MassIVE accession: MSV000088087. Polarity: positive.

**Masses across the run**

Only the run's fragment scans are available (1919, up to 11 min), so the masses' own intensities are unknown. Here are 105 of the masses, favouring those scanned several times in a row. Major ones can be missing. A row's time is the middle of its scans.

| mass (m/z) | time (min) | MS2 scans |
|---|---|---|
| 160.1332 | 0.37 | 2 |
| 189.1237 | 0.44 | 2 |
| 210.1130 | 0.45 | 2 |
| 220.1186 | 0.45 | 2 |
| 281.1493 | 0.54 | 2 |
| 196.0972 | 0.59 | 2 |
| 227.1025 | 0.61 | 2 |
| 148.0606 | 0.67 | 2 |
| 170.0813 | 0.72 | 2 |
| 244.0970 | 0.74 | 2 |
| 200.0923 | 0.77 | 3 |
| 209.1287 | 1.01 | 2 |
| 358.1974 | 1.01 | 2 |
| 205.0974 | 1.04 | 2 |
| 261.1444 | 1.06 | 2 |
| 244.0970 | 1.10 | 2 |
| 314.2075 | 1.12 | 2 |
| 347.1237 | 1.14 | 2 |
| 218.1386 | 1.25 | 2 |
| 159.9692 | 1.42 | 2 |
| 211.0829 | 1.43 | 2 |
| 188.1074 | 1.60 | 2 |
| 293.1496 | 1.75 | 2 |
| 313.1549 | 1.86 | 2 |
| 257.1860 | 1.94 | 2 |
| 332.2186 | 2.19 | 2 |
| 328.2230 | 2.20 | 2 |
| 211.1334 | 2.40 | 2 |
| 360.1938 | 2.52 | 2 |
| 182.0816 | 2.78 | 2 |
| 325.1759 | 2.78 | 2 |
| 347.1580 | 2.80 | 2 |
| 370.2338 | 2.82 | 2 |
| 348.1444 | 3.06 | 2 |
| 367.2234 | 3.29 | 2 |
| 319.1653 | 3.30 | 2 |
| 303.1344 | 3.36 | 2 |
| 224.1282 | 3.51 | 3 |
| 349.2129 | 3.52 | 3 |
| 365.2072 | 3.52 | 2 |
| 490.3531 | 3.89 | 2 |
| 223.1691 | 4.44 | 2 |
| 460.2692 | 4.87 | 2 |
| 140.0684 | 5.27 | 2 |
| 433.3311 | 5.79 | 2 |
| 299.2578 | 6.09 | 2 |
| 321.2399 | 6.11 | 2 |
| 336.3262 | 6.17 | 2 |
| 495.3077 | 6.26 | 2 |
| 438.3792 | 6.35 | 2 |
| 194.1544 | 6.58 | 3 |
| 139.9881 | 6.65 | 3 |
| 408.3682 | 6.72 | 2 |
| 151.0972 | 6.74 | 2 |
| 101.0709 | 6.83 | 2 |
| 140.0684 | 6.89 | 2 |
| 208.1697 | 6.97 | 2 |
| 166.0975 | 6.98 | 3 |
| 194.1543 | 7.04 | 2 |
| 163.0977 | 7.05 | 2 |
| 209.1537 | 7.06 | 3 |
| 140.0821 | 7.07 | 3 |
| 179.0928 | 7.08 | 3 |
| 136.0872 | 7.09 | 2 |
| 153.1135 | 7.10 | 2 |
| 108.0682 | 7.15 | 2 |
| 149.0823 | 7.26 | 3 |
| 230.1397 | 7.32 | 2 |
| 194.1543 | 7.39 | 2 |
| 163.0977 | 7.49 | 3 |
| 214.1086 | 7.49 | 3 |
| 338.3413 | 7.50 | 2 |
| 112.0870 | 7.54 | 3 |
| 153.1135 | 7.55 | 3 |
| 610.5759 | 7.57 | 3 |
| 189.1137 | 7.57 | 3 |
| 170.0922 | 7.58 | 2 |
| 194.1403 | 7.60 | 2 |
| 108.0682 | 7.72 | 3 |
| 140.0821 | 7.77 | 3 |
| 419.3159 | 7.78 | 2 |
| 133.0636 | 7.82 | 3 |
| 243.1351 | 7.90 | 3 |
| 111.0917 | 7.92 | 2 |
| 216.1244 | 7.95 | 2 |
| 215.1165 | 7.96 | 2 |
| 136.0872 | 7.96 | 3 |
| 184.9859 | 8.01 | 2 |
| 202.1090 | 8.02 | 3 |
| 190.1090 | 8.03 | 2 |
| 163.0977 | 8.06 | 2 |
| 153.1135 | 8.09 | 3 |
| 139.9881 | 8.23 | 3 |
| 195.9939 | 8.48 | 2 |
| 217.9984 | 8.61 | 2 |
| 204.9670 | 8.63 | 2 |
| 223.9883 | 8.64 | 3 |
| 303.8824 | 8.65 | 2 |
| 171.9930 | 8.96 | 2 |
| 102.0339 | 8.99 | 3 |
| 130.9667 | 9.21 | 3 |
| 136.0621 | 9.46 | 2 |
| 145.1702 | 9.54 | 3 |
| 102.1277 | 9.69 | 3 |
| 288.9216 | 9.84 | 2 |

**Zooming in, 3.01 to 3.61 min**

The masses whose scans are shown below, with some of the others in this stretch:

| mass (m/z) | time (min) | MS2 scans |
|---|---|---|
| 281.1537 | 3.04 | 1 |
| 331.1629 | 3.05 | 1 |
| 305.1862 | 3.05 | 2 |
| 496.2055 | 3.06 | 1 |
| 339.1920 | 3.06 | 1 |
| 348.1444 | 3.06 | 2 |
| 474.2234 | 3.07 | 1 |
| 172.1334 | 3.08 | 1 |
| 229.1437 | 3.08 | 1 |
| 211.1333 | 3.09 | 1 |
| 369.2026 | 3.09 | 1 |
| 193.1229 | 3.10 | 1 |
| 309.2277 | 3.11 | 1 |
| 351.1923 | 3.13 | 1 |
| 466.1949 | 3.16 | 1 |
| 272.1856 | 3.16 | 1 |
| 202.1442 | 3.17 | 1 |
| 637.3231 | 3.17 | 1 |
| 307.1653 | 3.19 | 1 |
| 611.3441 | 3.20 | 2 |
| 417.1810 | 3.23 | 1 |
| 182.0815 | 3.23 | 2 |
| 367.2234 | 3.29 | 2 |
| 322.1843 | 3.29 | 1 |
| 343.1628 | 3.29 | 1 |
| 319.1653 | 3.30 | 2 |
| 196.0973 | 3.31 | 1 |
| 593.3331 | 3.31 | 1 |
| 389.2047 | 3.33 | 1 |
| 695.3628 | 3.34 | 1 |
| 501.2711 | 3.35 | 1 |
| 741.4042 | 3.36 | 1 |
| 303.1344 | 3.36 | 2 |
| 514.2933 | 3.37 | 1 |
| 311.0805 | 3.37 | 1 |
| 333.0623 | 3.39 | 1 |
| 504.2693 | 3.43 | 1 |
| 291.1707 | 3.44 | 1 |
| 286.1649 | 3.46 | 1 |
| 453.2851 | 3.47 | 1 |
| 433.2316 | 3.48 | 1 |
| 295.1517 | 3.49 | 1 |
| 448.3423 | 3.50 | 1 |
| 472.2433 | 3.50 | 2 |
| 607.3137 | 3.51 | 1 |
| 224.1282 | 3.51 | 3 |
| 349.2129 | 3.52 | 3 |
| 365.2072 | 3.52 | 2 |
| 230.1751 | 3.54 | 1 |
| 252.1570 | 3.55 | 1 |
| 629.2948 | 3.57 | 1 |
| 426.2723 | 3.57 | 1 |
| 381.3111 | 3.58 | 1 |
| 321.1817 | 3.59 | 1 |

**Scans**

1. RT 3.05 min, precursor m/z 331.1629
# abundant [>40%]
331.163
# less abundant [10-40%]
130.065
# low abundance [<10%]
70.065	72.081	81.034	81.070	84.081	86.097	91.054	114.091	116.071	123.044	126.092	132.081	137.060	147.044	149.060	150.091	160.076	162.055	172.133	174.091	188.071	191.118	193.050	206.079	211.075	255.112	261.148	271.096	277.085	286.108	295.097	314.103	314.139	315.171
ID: Ion C16H24N2NaO4+, likely [M+Na]+ of C16H24N2O4; structure open. A better scan would help confirm this. (p = 0.75)

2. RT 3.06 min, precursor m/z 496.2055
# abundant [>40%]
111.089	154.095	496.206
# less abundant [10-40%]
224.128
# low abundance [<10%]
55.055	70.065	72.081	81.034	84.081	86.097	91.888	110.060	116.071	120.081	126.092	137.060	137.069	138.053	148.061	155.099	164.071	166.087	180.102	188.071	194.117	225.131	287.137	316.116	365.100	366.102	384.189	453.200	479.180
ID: Ion C24H31N3NaO7+, likely [M+Na]+ of C24H31N3O7; structure open. (p = 0.71)

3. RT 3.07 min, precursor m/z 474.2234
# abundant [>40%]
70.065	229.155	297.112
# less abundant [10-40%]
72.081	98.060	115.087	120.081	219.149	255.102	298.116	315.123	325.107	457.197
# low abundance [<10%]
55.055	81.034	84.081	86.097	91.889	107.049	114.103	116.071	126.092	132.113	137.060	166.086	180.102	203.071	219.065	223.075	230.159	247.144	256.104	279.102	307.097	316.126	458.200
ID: Elutes with scan 2, and the two masses fit one molecule, C24H31N3O7, as [M+Na]+ there and [M+H]+ here. That would make the ion C24H32N3O7+.

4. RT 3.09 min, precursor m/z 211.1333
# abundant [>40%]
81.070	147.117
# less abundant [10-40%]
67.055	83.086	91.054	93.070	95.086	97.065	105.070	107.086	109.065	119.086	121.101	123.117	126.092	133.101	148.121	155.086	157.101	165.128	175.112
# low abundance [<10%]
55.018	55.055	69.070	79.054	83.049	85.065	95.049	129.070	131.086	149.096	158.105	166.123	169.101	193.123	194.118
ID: Tentatively the lipid FA 12:2;O2 (C12H20O4, [M+H-H2O]+). (p = 0.51)

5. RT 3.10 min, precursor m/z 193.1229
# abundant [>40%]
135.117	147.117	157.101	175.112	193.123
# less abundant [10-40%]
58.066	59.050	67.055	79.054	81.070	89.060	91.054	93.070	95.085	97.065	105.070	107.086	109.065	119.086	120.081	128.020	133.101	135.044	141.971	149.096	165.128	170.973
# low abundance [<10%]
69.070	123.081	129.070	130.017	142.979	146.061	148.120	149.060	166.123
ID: Comes out with scan 4, and the two masses fit one molecule, C12H20O4, as [M+H-H2O]+ there and [M+H-2H2O]+ here. Going by this scan only: Mass differences fit H2O to 175.112, 2 H2O to 157.101, CH2O2 to 147.117, C2H4O2 to 133.101. Small ions: 147.117 C11H15+, 135.117 C10H15+, 133.101 C10H13+, 119.086 C9H11+, 81.070 C6H9+.

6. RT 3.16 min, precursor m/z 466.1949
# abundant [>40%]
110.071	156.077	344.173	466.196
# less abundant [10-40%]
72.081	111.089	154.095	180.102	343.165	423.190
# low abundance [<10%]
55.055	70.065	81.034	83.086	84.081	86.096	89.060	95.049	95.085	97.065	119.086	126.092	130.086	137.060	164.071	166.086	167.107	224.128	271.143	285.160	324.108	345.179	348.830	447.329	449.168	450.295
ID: Ion formula probably C23H29N3NaO6+. Another ion of the same compound would help confirm this. (p = 0.80)

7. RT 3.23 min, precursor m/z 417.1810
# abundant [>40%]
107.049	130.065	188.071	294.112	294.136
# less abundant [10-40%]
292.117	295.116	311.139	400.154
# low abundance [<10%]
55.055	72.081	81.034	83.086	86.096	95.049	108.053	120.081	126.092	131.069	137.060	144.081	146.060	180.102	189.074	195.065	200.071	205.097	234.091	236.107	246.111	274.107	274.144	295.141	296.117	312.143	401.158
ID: Ion formula probably C25H25N2O4+. (p = 0.68)

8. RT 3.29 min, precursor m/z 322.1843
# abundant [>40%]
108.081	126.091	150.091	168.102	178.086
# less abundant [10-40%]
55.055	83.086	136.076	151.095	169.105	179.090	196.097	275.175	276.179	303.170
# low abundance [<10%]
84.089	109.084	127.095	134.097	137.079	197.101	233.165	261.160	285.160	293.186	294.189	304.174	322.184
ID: Ion formula probably C17H25N2O4+. What was isolated is the M+1 isotope of that ion. (p = 0.70)

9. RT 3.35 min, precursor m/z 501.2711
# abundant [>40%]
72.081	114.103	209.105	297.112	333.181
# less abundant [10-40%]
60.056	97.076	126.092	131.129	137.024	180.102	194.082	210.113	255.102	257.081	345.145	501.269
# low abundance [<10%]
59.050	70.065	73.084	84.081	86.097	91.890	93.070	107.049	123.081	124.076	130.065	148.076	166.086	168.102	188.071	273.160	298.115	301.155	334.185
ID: Ion formula probably C26H37N4O6+. (p = 0.54)

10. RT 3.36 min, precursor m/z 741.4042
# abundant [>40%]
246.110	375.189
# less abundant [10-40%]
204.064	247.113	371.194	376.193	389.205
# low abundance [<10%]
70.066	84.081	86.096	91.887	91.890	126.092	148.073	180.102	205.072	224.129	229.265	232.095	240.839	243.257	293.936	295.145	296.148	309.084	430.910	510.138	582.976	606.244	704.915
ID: Small ions: 126.092 C7H12NO+, 84.081 C5H10N+, 70.066 C4H8N+.

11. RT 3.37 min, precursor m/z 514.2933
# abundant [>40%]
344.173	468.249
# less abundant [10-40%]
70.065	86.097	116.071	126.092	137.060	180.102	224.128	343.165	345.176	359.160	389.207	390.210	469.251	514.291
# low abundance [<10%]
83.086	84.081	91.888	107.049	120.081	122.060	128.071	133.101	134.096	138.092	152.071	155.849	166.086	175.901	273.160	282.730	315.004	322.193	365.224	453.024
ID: Small ions: 152.071 C8H10NO2+, 126.092 C7H12NO+, 116.071 C5H10NO2+, 86.097 C5H12N+, 70.065 C4H8N+.

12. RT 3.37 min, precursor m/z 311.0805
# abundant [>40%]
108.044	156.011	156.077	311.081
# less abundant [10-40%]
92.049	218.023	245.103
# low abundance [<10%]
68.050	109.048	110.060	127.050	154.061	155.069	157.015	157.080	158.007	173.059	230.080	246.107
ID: C12H14N4O4S, seen as [M+H]+. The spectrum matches Sulfadimethoxine, COc1cc(NS(=O)(=O)c2ccc(N)cc2)nc(OC)n1 (MSI level 2). Alternative with the same formula: Sulfadoxine (COc1ncnc(NS(=O)(=O)c2ccc(N)cc2)c1OC). Compound class: Benzenoids > Benzene and substituted derivatives.

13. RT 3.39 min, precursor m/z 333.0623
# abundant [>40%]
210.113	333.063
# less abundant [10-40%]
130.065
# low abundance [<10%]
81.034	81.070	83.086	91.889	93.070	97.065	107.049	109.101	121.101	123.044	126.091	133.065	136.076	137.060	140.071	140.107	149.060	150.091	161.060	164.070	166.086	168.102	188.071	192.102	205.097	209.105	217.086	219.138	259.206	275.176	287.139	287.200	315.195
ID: Appears at about the same time as scan 12, and the two masses fit one molecule, C12H14N4O4S, as [M+H]+ there and [M+Na]+ here. So this ion is probably C12H14N4NaO4S+.

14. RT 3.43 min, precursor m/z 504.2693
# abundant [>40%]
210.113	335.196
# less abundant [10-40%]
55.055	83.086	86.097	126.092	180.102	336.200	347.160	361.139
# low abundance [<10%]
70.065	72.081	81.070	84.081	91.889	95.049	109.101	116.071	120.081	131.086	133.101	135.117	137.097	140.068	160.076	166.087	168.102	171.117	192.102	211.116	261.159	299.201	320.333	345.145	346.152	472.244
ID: Small ions: 126.092 C7H12NO+, 86.097 C5H12N+, 83.086 C6H11+, 70.065 C4H8N+, 55.055 C4H7+.

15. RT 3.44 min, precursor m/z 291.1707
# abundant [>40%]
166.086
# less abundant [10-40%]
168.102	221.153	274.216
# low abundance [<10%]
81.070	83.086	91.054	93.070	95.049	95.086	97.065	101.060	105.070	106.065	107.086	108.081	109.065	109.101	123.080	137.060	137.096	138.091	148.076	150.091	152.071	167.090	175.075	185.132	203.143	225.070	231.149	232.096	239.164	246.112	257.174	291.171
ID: Ion formula probably C16H23N2O3+. A better scan would help confirm this. (p = 0.73)

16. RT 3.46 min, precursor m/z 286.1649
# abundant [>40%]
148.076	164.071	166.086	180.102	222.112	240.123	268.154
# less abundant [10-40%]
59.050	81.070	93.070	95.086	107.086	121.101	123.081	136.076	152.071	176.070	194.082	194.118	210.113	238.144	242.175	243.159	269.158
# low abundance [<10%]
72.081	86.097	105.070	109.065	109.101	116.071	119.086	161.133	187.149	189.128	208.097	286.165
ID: Ion C14H24NO5+, likely [M+H]+ of C14H23NO5; structure open. (p = 0.92)

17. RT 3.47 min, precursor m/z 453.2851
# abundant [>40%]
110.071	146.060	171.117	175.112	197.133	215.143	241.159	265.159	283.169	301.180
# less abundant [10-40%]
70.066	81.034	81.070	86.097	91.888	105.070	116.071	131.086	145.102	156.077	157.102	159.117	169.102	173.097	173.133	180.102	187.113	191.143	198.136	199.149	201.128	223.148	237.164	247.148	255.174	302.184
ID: Small ions: 173.133 C13H17+, 171.117 C13H15+, 156.077 C6H10N3O2+, 110.071 C5H8N3+, 81.070 C6H9+. Often a marker: 110.071 (histidine immonium); isomers are possible.

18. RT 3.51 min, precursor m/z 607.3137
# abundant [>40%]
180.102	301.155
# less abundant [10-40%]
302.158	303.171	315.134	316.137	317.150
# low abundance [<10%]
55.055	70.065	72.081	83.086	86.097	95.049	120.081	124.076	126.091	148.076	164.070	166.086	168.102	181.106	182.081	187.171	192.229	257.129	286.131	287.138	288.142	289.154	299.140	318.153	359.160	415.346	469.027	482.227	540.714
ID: Ion C33H43N4O7+, likely [M+H]+ of C33H42N4O7; structure open. (p = 0.94) Likely class: Tetrapyrroles and derivatives.

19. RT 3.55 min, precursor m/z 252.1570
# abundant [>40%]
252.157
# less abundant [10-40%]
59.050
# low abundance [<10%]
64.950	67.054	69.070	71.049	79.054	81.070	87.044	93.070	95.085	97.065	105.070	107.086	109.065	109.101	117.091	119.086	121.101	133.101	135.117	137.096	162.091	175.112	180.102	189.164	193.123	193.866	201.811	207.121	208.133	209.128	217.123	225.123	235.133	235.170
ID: The ion is C12H23NNaO3+. Another ion of the same compound would help confirm this. (p = 0.98)

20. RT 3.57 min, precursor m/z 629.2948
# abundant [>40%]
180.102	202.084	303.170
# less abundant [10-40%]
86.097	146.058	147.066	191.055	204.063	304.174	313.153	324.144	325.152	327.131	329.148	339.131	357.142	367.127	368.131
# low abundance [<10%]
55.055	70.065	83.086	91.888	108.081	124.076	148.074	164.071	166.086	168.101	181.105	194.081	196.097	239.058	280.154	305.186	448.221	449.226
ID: Appears at about the same time as scan 18, and together they fit one molecule, C33H42N4O7, as [M+H]+ there and [M+Na]+ here. That would make the ion C33H42N4NaO7+.

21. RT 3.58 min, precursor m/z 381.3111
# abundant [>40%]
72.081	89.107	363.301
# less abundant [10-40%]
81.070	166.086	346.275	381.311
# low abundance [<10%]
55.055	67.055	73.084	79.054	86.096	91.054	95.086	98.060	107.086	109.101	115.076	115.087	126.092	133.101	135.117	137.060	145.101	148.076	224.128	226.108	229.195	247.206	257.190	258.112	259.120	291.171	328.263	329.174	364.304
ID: Ion C22H41N2O3+, likely [M+H]+ of C22H40N2O3; structure open. (p = 0.78).
Candidates for C22H40N2O3 [M+H]+, with the chance of each: CCCCCC(O)C=CC1CCC(=O)C1CCCCC(=O)NCCCCN (in silico) 0.11; other 0.89

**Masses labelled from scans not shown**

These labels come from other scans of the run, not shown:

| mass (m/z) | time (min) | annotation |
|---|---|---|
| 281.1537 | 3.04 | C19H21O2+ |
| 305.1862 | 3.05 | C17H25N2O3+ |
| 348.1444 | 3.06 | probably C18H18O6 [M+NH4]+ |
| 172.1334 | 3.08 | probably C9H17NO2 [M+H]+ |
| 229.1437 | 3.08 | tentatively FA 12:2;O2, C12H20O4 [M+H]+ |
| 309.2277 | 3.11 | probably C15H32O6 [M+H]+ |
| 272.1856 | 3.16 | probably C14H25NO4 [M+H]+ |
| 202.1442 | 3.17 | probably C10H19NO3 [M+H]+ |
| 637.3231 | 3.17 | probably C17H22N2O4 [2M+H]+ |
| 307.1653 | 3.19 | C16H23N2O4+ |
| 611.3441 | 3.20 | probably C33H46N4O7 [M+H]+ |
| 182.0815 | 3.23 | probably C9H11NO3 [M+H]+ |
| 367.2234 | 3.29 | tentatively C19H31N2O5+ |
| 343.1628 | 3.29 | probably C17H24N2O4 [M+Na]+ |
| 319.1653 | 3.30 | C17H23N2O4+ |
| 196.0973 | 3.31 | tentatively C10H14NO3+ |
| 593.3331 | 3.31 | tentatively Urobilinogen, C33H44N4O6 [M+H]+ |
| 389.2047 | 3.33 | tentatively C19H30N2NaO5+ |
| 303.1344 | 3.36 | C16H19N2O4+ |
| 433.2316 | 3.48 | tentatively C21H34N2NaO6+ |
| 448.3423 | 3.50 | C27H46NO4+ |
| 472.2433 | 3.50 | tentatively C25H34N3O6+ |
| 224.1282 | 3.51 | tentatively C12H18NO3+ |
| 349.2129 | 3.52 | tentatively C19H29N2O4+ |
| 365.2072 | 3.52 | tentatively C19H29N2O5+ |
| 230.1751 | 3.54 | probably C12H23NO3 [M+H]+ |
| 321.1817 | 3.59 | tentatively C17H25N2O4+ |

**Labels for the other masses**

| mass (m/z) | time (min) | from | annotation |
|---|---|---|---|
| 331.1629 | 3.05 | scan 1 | probably C16H24N2O4 [M+Na]+ |
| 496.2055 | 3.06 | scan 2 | probably C24H31N3O7 [M+Na]+ |
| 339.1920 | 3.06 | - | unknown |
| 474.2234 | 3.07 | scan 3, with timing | probably [M+H]+ of the molecule that gives 496.2055 (C24H31N3O7) |
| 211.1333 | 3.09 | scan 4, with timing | probably [M+H-H2O]+ of the molecule that gives 229.1437 (tentatively FA 12:2;O2) |
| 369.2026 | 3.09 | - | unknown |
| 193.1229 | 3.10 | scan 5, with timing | probably [M+H-2H2O]+ of the molecule that gives 229.1437 (tentatively FA 12:2;O2) |
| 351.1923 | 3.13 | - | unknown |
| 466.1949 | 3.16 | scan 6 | tentatively C23H29N3NaO6+ |
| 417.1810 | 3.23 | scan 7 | tentatively C25H25N2O4+ |
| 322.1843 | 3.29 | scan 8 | perhaps an isotope peak of C17H25N2O4+ |
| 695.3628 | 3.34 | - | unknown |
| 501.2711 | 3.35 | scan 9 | tentatively C26H37N4O6+ |
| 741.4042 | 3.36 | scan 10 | unknown |
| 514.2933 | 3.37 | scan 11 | unknown |
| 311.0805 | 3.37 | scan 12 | putatively Sulfadimethoxine or an isomer, C12H14N4O4S [M+H]+, often an added standard |
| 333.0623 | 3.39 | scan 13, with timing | probably [M+Na]+ of the molecule that gives 311.0805 (putatively Sulfadimethoxine or an isomer), often an added standard |
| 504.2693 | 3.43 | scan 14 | unknown |
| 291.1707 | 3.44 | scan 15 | tentatively C16H23N2O3+ |
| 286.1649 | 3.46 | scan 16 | probably C14H23NO5 [M+H]+ |
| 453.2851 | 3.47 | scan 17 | unknown |
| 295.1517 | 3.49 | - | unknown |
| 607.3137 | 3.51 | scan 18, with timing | probably [M+H]+ of the molecule that gives 629.2948 (C33H42N4O7) |
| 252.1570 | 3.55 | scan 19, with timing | probably [M+Na]+ of the molecule that gives 230.1751 (C12H23NO3) |
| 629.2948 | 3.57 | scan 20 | probably C33H42N4O7 [M+Na]+ |
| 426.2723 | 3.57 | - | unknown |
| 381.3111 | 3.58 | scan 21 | probably C22H40N2O3 [M+H]+ |

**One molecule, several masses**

- At 3.06 min, 2 masses probably come from one molecule, C24H31N3O7: 496.2055 [M+Na]+ and 474.2234 [M+H]+.
- At 3.08 min, 3 masses probably come from one molecule, tentatively FA 12:2;O2 (C12H20O4): 229.1437 [M+H]+, 211.1333 [M+H-H2O]+ and 193.1229 [M+H-2H2O]+.
- At 3.37 min, 2 masses probably come from one molecule, putatively Sulfadimethoxine or an isomer (C12H14N4O4S), often an added standard: 311.0805 [M+H]+ and 333.0623 [M+Na]+.
- At 3.54 min, 2 masses probably come from one molecule, C12H23NO3: 230.1751 [M+H]+ and 252.1570 [M+Na]+.
- At 3.57 min, 2 masses probably come from one molecule, C33H42N4O7: 629.2948 [M+Na]+ and 607.3137 [M+H]+.